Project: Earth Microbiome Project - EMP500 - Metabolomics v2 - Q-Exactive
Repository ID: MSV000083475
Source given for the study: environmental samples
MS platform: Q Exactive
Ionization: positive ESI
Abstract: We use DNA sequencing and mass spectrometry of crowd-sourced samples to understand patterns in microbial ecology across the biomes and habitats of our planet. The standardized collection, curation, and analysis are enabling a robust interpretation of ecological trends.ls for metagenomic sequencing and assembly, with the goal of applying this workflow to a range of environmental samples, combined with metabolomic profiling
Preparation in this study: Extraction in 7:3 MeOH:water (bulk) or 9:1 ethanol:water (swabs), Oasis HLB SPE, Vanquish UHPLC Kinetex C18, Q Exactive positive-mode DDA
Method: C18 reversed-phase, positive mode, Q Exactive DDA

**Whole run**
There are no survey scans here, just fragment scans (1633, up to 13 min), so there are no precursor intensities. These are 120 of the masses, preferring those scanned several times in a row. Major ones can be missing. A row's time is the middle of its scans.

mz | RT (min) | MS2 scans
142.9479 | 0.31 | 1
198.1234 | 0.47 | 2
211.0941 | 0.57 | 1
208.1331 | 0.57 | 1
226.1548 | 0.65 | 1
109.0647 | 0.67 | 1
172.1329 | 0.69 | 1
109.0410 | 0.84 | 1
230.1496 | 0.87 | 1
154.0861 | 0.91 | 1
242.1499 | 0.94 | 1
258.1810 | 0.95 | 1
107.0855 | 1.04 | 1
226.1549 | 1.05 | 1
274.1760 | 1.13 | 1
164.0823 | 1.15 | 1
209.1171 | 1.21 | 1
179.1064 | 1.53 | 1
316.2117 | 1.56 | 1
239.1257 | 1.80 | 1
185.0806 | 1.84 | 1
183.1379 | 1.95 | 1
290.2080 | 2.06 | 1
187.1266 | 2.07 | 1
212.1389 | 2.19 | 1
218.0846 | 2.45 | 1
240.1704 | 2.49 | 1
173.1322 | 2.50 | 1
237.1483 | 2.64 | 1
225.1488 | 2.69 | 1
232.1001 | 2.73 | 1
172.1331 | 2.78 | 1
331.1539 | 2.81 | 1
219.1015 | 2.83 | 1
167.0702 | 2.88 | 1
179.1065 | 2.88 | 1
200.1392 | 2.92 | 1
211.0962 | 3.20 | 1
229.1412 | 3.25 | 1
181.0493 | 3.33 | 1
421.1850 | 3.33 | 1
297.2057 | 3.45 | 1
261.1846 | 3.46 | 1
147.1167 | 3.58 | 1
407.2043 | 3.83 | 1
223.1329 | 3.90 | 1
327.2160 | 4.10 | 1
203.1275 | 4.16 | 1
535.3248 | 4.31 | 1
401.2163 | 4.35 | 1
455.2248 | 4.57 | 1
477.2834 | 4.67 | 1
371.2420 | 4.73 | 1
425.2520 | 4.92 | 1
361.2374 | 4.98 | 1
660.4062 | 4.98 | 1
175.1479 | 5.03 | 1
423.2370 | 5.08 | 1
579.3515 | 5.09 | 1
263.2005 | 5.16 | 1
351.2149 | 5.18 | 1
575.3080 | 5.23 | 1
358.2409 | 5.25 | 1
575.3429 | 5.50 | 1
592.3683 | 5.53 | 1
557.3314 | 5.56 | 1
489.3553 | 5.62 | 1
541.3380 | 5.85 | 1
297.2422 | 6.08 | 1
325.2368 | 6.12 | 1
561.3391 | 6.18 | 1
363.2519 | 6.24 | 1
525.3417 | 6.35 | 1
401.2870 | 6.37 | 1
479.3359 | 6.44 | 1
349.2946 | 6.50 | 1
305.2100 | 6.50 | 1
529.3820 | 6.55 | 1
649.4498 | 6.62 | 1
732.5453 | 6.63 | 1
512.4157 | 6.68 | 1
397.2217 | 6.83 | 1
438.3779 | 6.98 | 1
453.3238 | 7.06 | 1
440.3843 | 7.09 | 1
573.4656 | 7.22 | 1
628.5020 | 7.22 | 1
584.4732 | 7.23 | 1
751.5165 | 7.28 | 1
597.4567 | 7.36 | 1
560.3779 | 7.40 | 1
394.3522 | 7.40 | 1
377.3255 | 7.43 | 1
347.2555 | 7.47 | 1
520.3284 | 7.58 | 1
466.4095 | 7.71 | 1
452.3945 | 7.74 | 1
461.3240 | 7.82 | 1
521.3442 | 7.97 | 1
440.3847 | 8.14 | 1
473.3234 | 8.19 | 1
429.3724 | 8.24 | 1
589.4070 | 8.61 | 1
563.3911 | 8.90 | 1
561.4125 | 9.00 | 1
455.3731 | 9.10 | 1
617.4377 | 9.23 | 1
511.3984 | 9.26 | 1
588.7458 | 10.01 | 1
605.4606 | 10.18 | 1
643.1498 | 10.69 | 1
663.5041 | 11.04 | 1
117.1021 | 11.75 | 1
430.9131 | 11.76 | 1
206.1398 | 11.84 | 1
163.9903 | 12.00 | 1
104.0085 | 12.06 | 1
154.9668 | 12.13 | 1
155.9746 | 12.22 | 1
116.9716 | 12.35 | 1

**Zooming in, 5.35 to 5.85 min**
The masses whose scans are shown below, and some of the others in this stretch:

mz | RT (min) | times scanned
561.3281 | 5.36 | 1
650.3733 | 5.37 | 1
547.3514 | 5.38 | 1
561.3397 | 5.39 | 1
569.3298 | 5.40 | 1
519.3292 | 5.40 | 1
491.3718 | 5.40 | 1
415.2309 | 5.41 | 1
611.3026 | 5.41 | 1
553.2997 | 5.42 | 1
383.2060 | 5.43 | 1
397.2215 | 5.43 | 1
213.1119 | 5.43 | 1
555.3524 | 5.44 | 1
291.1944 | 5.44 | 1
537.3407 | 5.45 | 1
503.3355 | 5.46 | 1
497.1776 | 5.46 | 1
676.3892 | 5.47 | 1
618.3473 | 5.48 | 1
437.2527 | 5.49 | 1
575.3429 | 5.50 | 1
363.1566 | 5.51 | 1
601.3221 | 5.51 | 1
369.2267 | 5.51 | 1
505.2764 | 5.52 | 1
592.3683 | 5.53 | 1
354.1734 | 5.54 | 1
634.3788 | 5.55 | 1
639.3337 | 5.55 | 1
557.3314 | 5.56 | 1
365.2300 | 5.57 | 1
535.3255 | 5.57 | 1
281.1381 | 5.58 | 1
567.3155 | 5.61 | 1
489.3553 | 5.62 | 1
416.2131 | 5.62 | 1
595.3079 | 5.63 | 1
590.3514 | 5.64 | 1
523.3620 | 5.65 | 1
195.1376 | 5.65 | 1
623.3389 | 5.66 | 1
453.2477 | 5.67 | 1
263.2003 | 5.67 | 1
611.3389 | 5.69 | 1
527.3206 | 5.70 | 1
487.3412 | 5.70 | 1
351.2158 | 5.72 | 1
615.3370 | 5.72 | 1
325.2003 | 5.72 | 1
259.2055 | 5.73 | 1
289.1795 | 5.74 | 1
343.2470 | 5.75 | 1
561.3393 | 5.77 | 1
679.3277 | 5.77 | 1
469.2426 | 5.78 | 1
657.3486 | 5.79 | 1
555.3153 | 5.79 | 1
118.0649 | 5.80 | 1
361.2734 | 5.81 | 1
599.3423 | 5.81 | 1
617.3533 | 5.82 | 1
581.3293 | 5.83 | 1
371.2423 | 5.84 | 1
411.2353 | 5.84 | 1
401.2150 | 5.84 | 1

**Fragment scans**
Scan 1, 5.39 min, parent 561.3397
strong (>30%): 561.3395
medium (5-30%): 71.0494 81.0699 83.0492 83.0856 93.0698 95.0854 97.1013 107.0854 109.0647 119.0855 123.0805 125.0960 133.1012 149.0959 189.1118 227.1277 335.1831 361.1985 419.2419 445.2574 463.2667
Likely formula C30H50O8 ([M+Na]+, ion C30H50NaO8+). This scan alone may not settle the call.
Peak assignments:
  561.3395 C30H50NaO8+ (precursor)
  463.2667 C24H40NaO7+ loss of C6H10O
  419.2419 C24H35O6+
  361.1985 C19H30NaO5+
  335.1831 C17H28NaO5+
  227.1277 C12H19O4+
  189.1118 C9H17O4+
  149.0959 C10H13O+
  133.1012 C10H13+
  123.0805 C8H11O+
  119.0855 C9H11+
  109.0647 C7H9O+
  107.0854 C8H11+
  97.1013 C7H13+
  95.0854 C7H11+
  93.0698 C7H9+
  83.0856 C6H11+
  83.0492 C5H7O+
  81.0699 C6H9+
  71.0494 C4H7O+

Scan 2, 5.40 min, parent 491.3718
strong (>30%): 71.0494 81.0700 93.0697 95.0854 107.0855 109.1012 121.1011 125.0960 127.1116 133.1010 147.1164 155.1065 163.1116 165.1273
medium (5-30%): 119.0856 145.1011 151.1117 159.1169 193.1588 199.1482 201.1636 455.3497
Composition C30H51O5+; not identified further.
Peak assignments:
  201.1636 C15H21+
  199.1482 C15H19+
  193.1588 C13H21O+
  165.1273 C11H17O+
  163.1116 C11H15O+
  159.1169 C12H15+
  155.1065 C9H15O2+
  151.1117 C10H15O+
  147.1164 C11H15+
  145.1011 C11H13+
  133.1010 C10H13+
  127.1116 C8H15O+
  121.1011 C9H13+
  119.0856 C9H11+
  109.1012 C8H13+
  107.0855 C8H11+
  95.0854 C7H11+
  93.0697 C7H9+
  81.0700 C6H9+
  71.0494 C4H7O+

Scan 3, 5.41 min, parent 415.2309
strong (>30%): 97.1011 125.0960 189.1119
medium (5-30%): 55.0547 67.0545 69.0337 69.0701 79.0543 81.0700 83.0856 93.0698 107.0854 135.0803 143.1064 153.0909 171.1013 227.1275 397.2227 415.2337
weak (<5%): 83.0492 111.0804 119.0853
Composition C21H35O8+; not identified further.
Peak assignments:
  415.2337 C21H35O8+ (precursor)
  397.2227 C21H33O7+ loss of H2O
  227.1275 C12H19O4+
  189.1119 C9H17O4+
  171.1013 C9H15O3+
  153.0909 C9H13O2+
  143.1064 C8H15O2+
  135.0803 C9H11O+
  119.0853 C9H11+
  107.0854 C8H11+
  97.1011 C7H13+
  93.0698 C7H9+
  83.0856 C6H11+
  81.0700 C6H9+
  79.0543 C6H7+
  69.0701 C5H9+
  69.0337 C4H5O+
  67.0545 C5H7+
  55.0547 C4H7+

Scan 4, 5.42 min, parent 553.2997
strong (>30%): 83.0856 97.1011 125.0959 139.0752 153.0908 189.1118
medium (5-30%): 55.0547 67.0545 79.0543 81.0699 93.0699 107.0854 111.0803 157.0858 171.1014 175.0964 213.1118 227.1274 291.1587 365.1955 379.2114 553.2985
Best ion formula, uncertain: C29H45O10+. Another ion of the same compound would help confirm this.
Peak assignments:
  553.2985 C29H45O10+ (precursor)
  379.2114 C21H31O6+
  365.1955 C20H29O6+
  291.1587 C17H23O4+
  227.1274 C12H19O4+
  213.1118 C11H17O4+
  189.1118 C9H17O4+
  175.0964 C8H15O4+
  171.1014 C9H15O3+
  157.0858 C8H13O3+
  153.0908 C9H13O2+
  139.0752 C8H11O2+
  111.0803 C7H11O+
  107.0854 C8H11+
  97.1011 C7H13+
  93.0699 C7H9+
  83.0856 C6H11+
  81.0699 C6H9+
  79.0543 C6H7+
  67.0545 C5H7+
  55.0547 C4H7+

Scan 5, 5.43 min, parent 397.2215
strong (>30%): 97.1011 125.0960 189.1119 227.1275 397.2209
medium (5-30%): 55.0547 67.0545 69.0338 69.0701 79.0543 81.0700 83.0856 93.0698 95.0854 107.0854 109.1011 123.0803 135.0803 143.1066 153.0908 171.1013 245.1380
Best ion formula, uncertain: C21H33O7+. Another ion of the same compound would help confirm this.
Peak assignments:
  397.2209 C21H33O7+ (precursor)
  245.1380 C12H21O5+
  227.1275 C12H19O4+
  189.1119 C9H17O4+
  171.1013 C9H15O3+
  153.0908 C9H13O2+
  143.1066 C8H15O2+
  135.0803 C9H11O+
  123.0803 C8H11O+
  109.1011 C8H13+
  107.0854 C8H11+
  97.1011 C7H13+
  95.0854 C7H11+
  93.0698 C7H9+
  83.0856 C6H11+
  81.0700 C6H9+
  79.0543 C6H7+
  69.0701 C5H9+
  69.0338 C4H5O+
  67.0545 C5H7+
  55.0547 C4H7+

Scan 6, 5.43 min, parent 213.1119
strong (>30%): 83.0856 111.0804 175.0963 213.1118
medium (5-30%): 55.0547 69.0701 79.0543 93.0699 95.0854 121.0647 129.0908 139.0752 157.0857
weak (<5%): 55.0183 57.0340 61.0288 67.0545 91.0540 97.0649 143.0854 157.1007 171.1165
Composition C11H17O4+; not identified further.
Peak assignments:
  213.1118 C11H17O4+ (precursor)
  175.0963 C8H15O4+ loss of C3H2
  157.0857 C8H13O3+ loss of C3H4O
  139.0752 C8H11O2+ loss of C3H6O2
  129.0908 C7H13O2+ loss of C4H4O2
  121.0647 C8H9O+ loss of C3H8O3
  111.0804 C7H11O+
  97.0649 C6H9O+
  95.0854 C7H11+
  93.0699 C7H9+
  83.0856 C6H11+
  79.0543 C6H7+
  69.0701 C5H9+
  67.0545 C5H7+
  55.0547 C4H7+
  55.0183 C3H3O+

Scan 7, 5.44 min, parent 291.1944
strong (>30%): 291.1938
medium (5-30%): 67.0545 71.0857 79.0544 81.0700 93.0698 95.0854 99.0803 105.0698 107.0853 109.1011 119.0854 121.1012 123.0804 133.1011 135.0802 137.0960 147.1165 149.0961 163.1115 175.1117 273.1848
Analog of FA 18:3;O; mass difference -4.0313, -H4. 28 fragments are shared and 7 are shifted. So [M+H]+ of C18H26O3. Probably four fewer hydrogens (two more double bonds or rings); the site is not known. The formula is firmer than the structure.
Peak assignments:
  291.1938 C18H27O3+ (precursor)
  273.1848 C18H25O2+ loss of H2O
  175.1117 C12H15O+
  163.1115 C11H15O+
  149.0961 C10H13O+
  147.1165 C11H15+
  137.0960 C9H13O+
  133.1011 C10H13+
  123.0804 C8H11O+
  121.1012 C9H13+
  119.0854 C9H11+
  109.1011 C8H13+
  107.0853 C8H11+
  105.0698 C8H9+
  99.0803 C6H11O+
  95.0854 C7H11+
  93.0698 C7H9+
  81.0700 C6H9+
  79.0544 C6H7+
  71.0857 C5H11+
  67.0545 C5H7+

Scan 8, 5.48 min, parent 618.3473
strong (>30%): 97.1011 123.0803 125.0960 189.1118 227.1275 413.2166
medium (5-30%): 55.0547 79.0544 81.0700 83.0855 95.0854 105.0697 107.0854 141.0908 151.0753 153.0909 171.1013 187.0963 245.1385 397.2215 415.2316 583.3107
Composition C30H52NO12+; not identified further. Another ion of the same compound would help confirm this.
Peak assignments:
  583.3107 C30H47O11+ loss of H2O + NH3
  415.2316 C21H35O8+
  413.2166 C21H33O8+
  397.2215 C21H33O7+
  245.1385 C12H21O5+
  227.1275 C12H19O4+
  189.1118 C9H17O4+
  187.0963 C9H15O4+
  171.1013 C9H15O3+
  153.0909 C9H13O2+
  151.0753 C9H11O2+
  141.0908 C8H13O2+
  123.0803 C8H11O+
  107.0854 C8H11+
  105.0697 C8H9+
  97.1011 C7H13+
  95.0854 C7H11+
  83.0855 C6H11+
  81.0700 C6H9+
  79.0544 C6H7+
  55.0547 C4H7+

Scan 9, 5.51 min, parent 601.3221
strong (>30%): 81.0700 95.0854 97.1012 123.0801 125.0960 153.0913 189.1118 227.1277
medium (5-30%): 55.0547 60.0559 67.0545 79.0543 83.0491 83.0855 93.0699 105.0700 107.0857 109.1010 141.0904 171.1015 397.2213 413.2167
Likely formula C30H48O12 ([M+H]+, ion C30H49O12+).
Peak assignments:
  413.2167 C21H33O8+
  397.2213 C21H33O7+
  227.1277 C12H19O4+
  189.1118 C9H17O4+
  171.1015 C9H15O3+
  153.0913 C9H13O2+
  141.0904 C8H13O2+
  123.0801 C8H11O+
  109.1010 C8H13+
  107.0857 C8H11+
  105.0700 C8H9+
  97.1012 C7H13+
  95.0854 C7H11+
  93.0699 C7H9+
  83.0855 C6H11+
  83.0491 C5H7O+
  81.0700 C6H9+
  79.0543 C6H7+
  67.0545 C5H7+
  55.0547 C4H7+

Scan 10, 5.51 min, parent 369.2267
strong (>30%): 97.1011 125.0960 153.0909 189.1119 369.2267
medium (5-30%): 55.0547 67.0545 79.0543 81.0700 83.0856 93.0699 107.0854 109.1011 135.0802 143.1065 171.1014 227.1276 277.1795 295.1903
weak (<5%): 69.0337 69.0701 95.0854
Composition C20H33O6+; not identified further.
Peak assignments:
  369.2267 C20H33O6+ (precursor)
  295.1903 C17H27O4+ loss of C3H6O2
  277.1795 C17H25O3+ loss of C3H8O3
  227.1276 C12H19O4+
  189.1119 C9H17O4+
  171.1014 C9H15O3+
  153.0909 C9H13O2+
  143.1065 C8H15O2+
  135.0802 C9H11O+
  109.1011 C8H13+
  107.0854 C8H11+
  97.1011 C7H13+
  95.0854 C7H11+
  93.0699 C7H9+
  83.0856 C6H11+
  81.0700 C6H9+
  79.0543 C6H7+
  69.0701 C5H9+
  69.0337 C4H5O+
  67.0545 C5H7+
  55.0547 C4H7+

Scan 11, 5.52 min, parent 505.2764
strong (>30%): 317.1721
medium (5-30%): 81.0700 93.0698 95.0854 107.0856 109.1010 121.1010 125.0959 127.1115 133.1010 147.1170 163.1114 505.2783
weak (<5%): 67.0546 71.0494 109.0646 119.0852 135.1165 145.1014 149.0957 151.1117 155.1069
Likely formula C26H42O8 ([M+Na]+, ion C26H42NaO8+).
Peak assignments:
  505.2783 C26H42NaO8+ (precursor)
  317.1721 C17H26NaO4+
  163.1114 C11H15O+
  155.1069 C9H15O2+
  151.1117 C10H15O+
  149.0957 C10H13O+
  147.1170 C11H15+
  145.1014 C11H13+
  135.1165 C10H15+
  133.1010 C10H13+
  127.1115 C8H15O+
  121.1010 C9H13+
  109.1010 C8H13+
  107.0856 C8H11+
  95.0854 C7H11+
  93.0698 C7H9+
  81.0700 C6H9+
  71.0494 C4H7O+
  67.0546 C5H7+

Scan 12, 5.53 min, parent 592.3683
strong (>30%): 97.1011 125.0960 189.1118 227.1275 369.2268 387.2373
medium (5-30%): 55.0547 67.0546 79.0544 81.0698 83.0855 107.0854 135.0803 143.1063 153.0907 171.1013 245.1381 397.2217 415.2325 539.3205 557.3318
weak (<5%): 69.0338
Likely formula C29H50O11 ([M+NH4]+, ion C29H54NO11+).
Peak assignments:
  557.3318 C29H49O10+ loss of H2O + NH3
  539.3205 C29H47O9+ loss of 2 H2O + NH3
  415.2325 C21H35O8+
  387.2373 C20H35O7+
  369.2268 C20H33O6+
  245.1381 C12H21O5+
  227.1275 C12H19O4+
  189.1118 C9H17O4+
  171.1013 C9H15O3+
  153.0907 C9H13O2+
  143.1063 C8H15O2+
  135.0803 C9H11O+
  107.0854 C8H11+
  97.1011 C7H13+
  83.0855 C6H11+
  81.0698 C6H9+
  79.0544 C6H7+
  69.0338 C4H5O+
  67.0546 C5H7+
  55.0547 C4H7+

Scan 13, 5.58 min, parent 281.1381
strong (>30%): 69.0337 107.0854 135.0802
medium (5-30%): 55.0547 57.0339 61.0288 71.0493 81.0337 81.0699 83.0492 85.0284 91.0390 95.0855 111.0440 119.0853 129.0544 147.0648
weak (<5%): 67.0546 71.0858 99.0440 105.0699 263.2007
Composition C15H21O5+; not identified further.
Peak assignments:
  147.0648 C6H11O4+
  135.0802 C9H11O+
  129.0544 C6H9O3+
  119.0853 C9H11+
  111.0440 C6H7O2+
  107.0854 C8H11+
  105.0699 C8H9+
  99.0440 C5H7O2+
  95.0855 C7H11+
  91.0390 C3H7O3+
  85.0284 C4H5O2+
  83.0492 C5H7O+
  81.0699 C6H9+
  81.0337 C5H5O+
  71.0858 C5H11+
  71.0493 C4H7O+
  69.0337 C4H5O+
  67.0546 C5H7+
  61.0288 C2H5O2+
  57.0339 C3H5O+
  55.0547 C4H7+
Possible structures for C15H22O6 [M+H-H2O]+ (probability):
  0.27 Cc1ccc(C2OC(CO)C(O)C(C(O)CO)O2)cc1C
  0.09 Cc1ccc(C2OCC(O)C(C(O)C(O)CO)O2)cc1C
  0.07 Cc1ccc(C2OCC(O)C(C(O)C(O)CO)O2)c(C)c1
  0.57 none of these

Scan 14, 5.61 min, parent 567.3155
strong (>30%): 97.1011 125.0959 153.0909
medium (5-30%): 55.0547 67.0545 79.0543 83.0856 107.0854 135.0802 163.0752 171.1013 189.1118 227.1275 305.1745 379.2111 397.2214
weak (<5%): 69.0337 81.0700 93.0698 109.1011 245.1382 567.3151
Best ion formula, uncertain: C30H47O10+. Another ion of the same compound would help confirm this.
Peak assignments:
  567.3151 C30H47O10+ (precursor)
  397.2214 C21H33O7+
  379.2111 C21H31O6+
  305.1745 C18H25O4+
  227.1275 C12H19O4+
  189.1118 C9H17O4+
  171.1013 C9H15O3+
  163.0752 C10H11O2+
  153.0909 C9H13O2+
  135.0802 C9H11O+
  107.0854 C8H11+
  97.1011 C7H13+
  83.0856 C6H11+
  81.0700 C6H9+
  79.0543 C6H7+
  67.0545 C5H7+
  55.0547 C4H7+

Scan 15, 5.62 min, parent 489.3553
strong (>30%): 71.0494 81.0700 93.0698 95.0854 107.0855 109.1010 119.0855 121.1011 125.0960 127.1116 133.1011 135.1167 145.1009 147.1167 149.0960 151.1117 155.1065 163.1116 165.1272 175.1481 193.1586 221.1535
Composition C30H49O5+; not identified further.
Peak assignments:
  221.1535 C14H21O2+
  193.1586 C13H21O+
  175.1481 C13H19+
  165.1272 C11H17O+
  163.1116 C11H15O+
  155.1065 C9H15O2+
  151.1117 C10H15O+
  149.0960 C10H13O+
  147.1167 C11H15+
  145.1009 C11H13+
  135.1167 C10H15+
  133.1011 C10H13+
  127.1116 C8H15O+
  121.1011 C9H13+
  119.0855 C9H11+
  109.1010 C8H13+
  107.0855 C8H11+
  95.0854 C7H11+
  93.0698 C7H9+
  81.0700 C6H9+
  71.0494 C4H7O+

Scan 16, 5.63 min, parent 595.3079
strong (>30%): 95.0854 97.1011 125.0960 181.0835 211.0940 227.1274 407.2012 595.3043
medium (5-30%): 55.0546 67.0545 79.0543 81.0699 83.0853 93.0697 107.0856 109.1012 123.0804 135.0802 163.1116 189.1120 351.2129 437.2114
The ion is best explained as C23H47F3N4O8P+.
Peak assignments:
  595.3043 C23H47F3N4O8P+ (precursor)
  407.2012 C16H34F2O7P+
  211.0940 C9H14F3O2+
  189.1120 C9H17O4+
  181.0835 C8H12F3O+
  163.1116 C11H15O+
  123.0804 C8H11O+
  109.1012 C8H13+
  97.1011 C7H13+
  95.0854 C7H11+
  93.0697 C7H9+
  83.0853 C6H11+
  81.0699 C6H9+
  67.0545 C5H7+
  55.0546 C4H7+

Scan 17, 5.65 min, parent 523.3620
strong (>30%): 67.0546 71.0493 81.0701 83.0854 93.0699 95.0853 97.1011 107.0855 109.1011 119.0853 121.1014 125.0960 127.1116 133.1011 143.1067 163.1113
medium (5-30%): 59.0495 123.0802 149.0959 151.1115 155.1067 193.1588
Best ion formula, uncertain: C30H51O7+.
Peak assignments:
  193.1588 C13H21O+
  163.1113 C11H15O+
  155.1067 C9H15O2+
  151.1115 C10H15O+
  149.0959 C10H13O+
  143.1067 C8H15O2+
  133.1011 C10H13+
  127.1116 C8H15O+
  123.0802 C8H11O+
  121.1014 C9H13+
  119.0853 C9H11+
  109.1011 C8H13+
  107.0855 C8H11+
  97.1011 C7H13+
  95.0853 C7H11+
  93.0699 C7H9+
  83.0854 C6H11+
  81.0701 C6H9+
  71.0493 C4H7O+
  67.0546 C5H7+
  59.0495 C3H7O+

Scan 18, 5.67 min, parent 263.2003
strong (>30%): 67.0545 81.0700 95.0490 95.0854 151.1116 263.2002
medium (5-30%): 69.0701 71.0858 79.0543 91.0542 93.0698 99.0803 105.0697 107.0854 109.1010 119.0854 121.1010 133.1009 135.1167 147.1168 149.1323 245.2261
Composition C17H27O2+; not identified further.
Peak assignments:
  263.2002 C17H27O2+ (precursor)
  151.1116 C10H15O+
  149.1323 C11H17+
  147.1168 C11H15+
  135.1167 C10H15+
  133.1009 C10H13+
  121.1010 C9H13+
  119.0854 C9H11+
  109.1010 C8H13+
  107.0854 C8H11+
  105.0697 C8H9+
  99.0803 C6H11O+
  95.0854 C7H11+
  95.0490 C6H7O+
  93.0698 C7H9+
  91.0542 C7H7+
  81.0700 C6H9+
  79.0543 C6H7+
  71.0858 C5H11+
  69.0701 C5H9+
  67.0545 C5H7+

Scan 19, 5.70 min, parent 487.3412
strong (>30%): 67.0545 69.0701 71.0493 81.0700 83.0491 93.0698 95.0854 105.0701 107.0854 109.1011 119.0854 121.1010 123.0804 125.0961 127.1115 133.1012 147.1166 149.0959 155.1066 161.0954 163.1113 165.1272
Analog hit: Cucurbitacin IIb | CC(C)(O)CCC(=O)C(C)(O)C1C(O)CC2(C)C3CC=C4C(CC(O)C(O)C4(C)C)C3(C)C(=O)CC12C | [M+H-2H2O]+ | delta +2.0157 | +H2. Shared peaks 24, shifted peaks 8. That gives C30H47O5+. The link is tentative.
Peak assignments:
  165.1272 C11H17O+
  163.1113 C11H15O+
  161.0954 C11H13O+
  149.0959 C10H13O+
  147.1166 C11H15+
  133.1012 C10H13+
  123.0804 C8H11O+
  121.1010 C9H13+
  119.0854 C9H11+
  109.1011 C8H13+
  107.0854 C8H11+
  105.0701 C8H9+
  95.0854 C7H11+
  93.0698 C7H9+
  83.0491 C5H7O+
  81.0700 C6H9+
  71.0493 C4H7O+
  69.0701 C5H9+
  67.0545 C5H7+

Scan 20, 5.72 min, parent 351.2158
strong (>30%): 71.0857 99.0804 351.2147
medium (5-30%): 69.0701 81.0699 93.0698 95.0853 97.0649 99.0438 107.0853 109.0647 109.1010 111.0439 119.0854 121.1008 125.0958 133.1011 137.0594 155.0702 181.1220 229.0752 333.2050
Best ion formula, uncertain: C20H31O5+.
Peak assignments:
  351.2147 C20H31O5+ (precursor)
  333.2050 C20H29O4+ loss of H2O
  181.1220 C11H17O2+
  155.0702 C8H11O3+
  137.0594 C8H9O2+
  133.1011 C10H13+
  121.1008 C9H13+
  119.0854 C9H11+
  111.0439 C6H7O2+
  109.1010 C8H13+
  109.0647 C7H9O+
  107.0853 C8H11+
  99.0804 C6H11O+
  99.0438 C5H7O2+
  97.0649 C6H9O+
  95.0853 C7H11+
  93.0698 C7H9+
  81.0699 C6H9+
  71.0857 C5H11+
  69.0701 C5H9+

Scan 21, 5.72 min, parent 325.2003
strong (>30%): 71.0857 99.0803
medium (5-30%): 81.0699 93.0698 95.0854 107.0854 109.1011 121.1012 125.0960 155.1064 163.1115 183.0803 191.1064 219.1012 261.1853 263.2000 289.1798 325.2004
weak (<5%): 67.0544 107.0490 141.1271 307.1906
Composition C18H29O5+; not identified further.
Peak assignments:
  325.2004 C18H29O5+ (precursor)
  307.1906 C18H27O4+ loss of H2O
  289.1798 C18H25O3+ loss of 2 H2O
  263.2000 C17H27O2+ loss of CH2O3
  261.1853 C17H25O2+ loss of CH2O2 + H2O
  191.1064 C12H15O2+
  163.1115 C11H15O+
  155.1064 C9H15O2+
  141.1271 C9H17O+
  121.1012 C9H13+
  109.1011 C8H13+
  107.0854 C8H11+
  107.0490 C7H7O+
  99.0803 C6H11O+
  95.0854 C7H11+
  93.0698 C7H9+
  81.0699 C6H9+
  71.0857 C5H11+
  67.0544 C5H7+

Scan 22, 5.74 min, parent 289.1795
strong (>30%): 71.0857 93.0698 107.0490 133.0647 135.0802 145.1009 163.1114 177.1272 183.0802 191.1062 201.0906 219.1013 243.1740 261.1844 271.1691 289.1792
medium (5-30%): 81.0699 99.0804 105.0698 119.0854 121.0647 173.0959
Composition C18H25O3+; not identified further.
Peak assignments:
  289.1792 C18H25O3+ (precursor)
  271.1691 C18H23O2+ loss of H2O
  261.1844 C17H25O2+ loss of CO
  243.1740 C17H23O+ loss of CH2O2
  219.1013 C13H15O3+ loss of C5H10
  201.0906 C13H13O2+ loss of C5H12O
  191.1062 C12H15O2+ loss of C6H10O
  177.1272 C12H17O+
  173.0959 C12H13O+
  163.1114 C11H15O+
  145.1009 C11H13+
  135.0802 C9H11O+
  133.0647 C9H9O+
  121.0647 C8H9O+
  119.0854 C9H11+
  107.0490 C7H7O+
  105.0698 C8H9+
  99.0804 C6H11O+
  93.0698 C7H9+
  81.0699 C6H9+
  71.0857 C5H11+

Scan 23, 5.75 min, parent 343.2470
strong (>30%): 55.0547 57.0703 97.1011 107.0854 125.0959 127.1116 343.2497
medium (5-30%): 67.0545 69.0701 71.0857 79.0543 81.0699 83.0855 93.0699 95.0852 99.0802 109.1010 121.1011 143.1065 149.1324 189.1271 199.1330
Composition C19H35O5+; not identified further.
Peak assignments:
  343.2497 C19H35O5+ (precursor)
  199.1330 C11H19O3+
  149.1324 C11H17+
  143.1065 C8H15O2+
  127.1116 C8H15O+
  121.1011 C9H13+
  109.1010 C8H13+
  107.0854 C8H11+
  99.0802 C6H11O+
  97.1011 C7H13+
  95.0852 C7H11+
  93.0699 C7H9+
  83.0855 C6H11+
  81.0699 C6H9+
  79.0543 C6H7+
  71.0857 C5H11+
  69.0701 C5H9+
  67.0545 C5H7+
  57.0703 C4H9+
  55.0547 C4H7+

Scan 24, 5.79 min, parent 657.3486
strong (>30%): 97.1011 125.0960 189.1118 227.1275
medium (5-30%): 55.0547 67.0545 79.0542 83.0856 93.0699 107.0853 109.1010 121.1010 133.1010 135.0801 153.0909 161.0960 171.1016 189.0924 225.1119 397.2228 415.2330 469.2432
Likely formula C33H52O13 ([M+H]+, ion C33H53O13+).
Peak assignments:
  469.2432 C24H37O9+
  415.2330 C21H35O8+
  397.2228 C21H33O7+
  227.1275 C12H19O4+
  225.1119 C12H17O4+
  189.1118 C9H17O4+
  171.1016 C9H15O3+
  161.0960 C11H13O+
  153.0909 C9H13O2+
  135.0801 C9H11O+
  133.1010 C10H13+
  121.1010 C9H13+
  109.1010 C8H13+
  107.0853 C8H11+
  97.1011 C7H13+
  93.0699 C7H9+
  83.0856 C6H11+
  79.0542 C6H7+
  67.0545 C5H7+
  55.0547 C4H7+

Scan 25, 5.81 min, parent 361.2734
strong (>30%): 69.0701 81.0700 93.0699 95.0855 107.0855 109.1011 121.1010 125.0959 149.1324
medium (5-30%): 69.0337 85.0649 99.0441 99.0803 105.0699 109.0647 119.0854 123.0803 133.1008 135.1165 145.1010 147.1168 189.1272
Composition C23H37O3+; not identified further.
Peak assignments:
  189.1272 C13H17O+
  149.1324 C11H17+
  147.1168 C11H15+
  145.1010 C11H13+
  135.1165 C10H15+
  133.1008 C10H13+
  123.0803 C8H11O+
  121.1010 C9H13+
  119.0854 C9H11+
  109.1011 C8H13+
  109.0647 C7H9O+
  107.0855 C8H11+
  105.0699 C8H9+
  99.0803 C6H11O+
  99.0441 C5H7O2+
  95.0855 C7H11+
  93.0699 C7H9+
  85.0649 C5H9O+
  81.0700 C6H9+
  69.0701 C5H9+
  69.0337 C4H5O+

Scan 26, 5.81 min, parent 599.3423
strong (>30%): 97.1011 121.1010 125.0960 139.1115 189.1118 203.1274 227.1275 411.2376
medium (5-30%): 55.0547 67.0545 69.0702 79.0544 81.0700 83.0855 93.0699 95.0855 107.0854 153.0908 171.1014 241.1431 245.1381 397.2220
Best ion formula, uncertain: C31H51O11+.
Peak assignments:
  411.2376 C22H35O7+
  397.2220 C21H33O7+
  245.1381 C12H21O5+
  241.1431 C13H21O4+
  227.1275 C12H19O4+
  203.1274 C10H19O4+
  189.1118 C9H17O4+
  171.1014 C9H15O3+
  153.0908 C9H13O2+
  139.1115 C9H15O+
  121.1010 C9H13+
  107.0854 C8H11+
  97.1011 C7H13+
  95.0855 C7H11+
  93.0699 C7H9+
  83.0855 C6H11+
  81.0700 C6H9+
  79.0544 C6H7+
  69.0702 C5H9+
  67.0545 C5H7+
  55.0547 C4H7+

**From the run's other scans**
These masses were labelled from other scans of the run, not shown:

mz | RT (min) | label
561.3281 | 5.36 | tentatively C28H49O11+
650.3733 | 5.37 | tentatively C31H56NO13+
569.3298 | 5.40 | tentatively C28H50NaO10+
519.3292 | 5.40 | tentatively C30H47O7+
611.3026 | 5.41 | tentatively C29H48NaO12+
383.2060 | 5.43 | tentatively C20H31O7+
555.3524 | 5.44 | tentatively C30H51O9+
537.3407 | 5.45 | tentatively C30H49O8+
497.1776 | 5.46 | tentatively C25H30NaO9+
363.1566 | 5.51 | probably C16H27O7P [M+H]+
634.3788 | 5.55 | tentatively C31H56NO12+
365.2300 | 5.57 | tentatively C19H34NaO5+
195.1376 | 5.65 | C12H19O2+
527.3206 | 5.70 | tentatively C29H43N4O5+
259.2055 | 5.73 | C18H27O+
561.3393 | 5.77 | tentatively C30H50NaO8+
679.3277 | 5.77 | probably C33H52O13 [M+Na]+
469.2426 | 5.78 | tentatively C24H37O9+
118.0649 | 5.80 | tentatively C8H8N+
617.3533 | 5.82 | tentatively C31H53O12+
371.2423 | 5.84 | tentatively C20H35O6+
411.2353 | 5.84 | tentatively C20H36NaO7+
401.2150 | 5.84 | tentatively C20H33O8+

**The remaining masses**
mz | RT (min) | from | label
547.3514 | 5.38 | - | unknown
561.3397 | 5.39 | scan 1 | probably C30H50O8 [M+Na]+
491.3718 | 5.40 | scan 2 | C30H51O5+
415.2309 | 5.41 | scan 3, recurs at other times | C21H35O8+ (perhaps background, or a peak's tail)
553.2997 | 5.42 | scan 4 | tentatively C29H45O10+
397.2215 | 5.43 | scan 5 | tentatively C21H33O7+
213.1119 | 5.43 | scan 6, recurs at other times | C11H17O4+ (perhaps background, or a peak's tail)
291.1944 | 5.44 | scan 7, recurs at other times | probably C18H26O3 [M+H]+ (perhaps background, or a peak's tail)
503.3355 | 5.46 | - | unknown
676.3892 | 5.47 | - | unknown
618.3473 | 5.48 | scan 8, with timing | probably [M+NH4]+ of the molecule that gives 601.3221 (C30H48O12)
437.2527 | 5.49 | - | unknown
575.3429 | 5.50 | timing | probably [M+H]+ of the molecule that gives 592.3683 (C29H50O11)
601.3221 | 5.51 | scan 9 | probably C30H48O12 [M+H]+
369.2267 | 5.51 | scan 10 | C20H33O6+
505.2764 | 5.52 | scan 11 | probably C26H42O8 [M+Na]+
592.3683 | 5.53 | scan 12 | probably C29H50O11 [M+NH4]+
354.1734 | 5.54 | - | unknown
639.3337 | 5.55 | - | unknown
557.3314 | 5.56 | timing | probably [M+H-H2O]+ of the molecule that gives 592.3683 (C29H50O11)
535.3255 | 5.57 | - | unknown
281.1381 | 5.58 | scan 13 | C15H21O5+
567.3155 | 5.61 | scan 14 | tentatively C30H47O10+
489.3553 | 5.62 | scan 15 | C30H49O5+
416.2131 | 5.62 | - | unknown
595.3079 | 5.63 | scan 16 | C23H47F3N4O8P+
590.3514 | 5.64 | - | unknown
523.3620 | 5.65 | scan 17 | tentatively C30H51O7+
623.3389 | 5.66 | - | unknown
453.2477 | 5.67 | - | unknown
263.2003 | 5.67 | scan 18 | C17H27O2+
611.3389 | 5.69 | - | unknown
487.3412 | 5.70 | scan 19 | C30H47O5+
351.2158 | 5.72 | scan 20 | tentatively C20H31O5+
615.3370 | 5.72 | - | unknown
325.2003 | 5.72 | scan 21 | C18H29O5+
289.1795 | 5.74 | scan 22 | C18H25O3+
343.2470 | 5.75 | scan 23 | C19H35O5+
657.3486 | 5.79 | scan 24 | probably C33H52O13 [M+H]+
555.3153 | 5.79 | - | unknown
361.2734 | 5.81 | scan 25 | C23H37O3+
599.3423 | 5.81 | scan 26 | tentatively C31H51O11+
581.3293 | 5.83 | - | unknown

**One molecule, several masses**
- At 5.51 min, 2 masses probably come from one molecule, C30H48O12: 601.3221 [M+H]+ and 618.3473 [M+NH4]+.
- At 5.53 min, 3 masses probably come from one molecule, C29H50O11: 592.3683 [M+NH4]+, 575.3429 [M+H]+ and 557.3314 [M+H-H2O]+.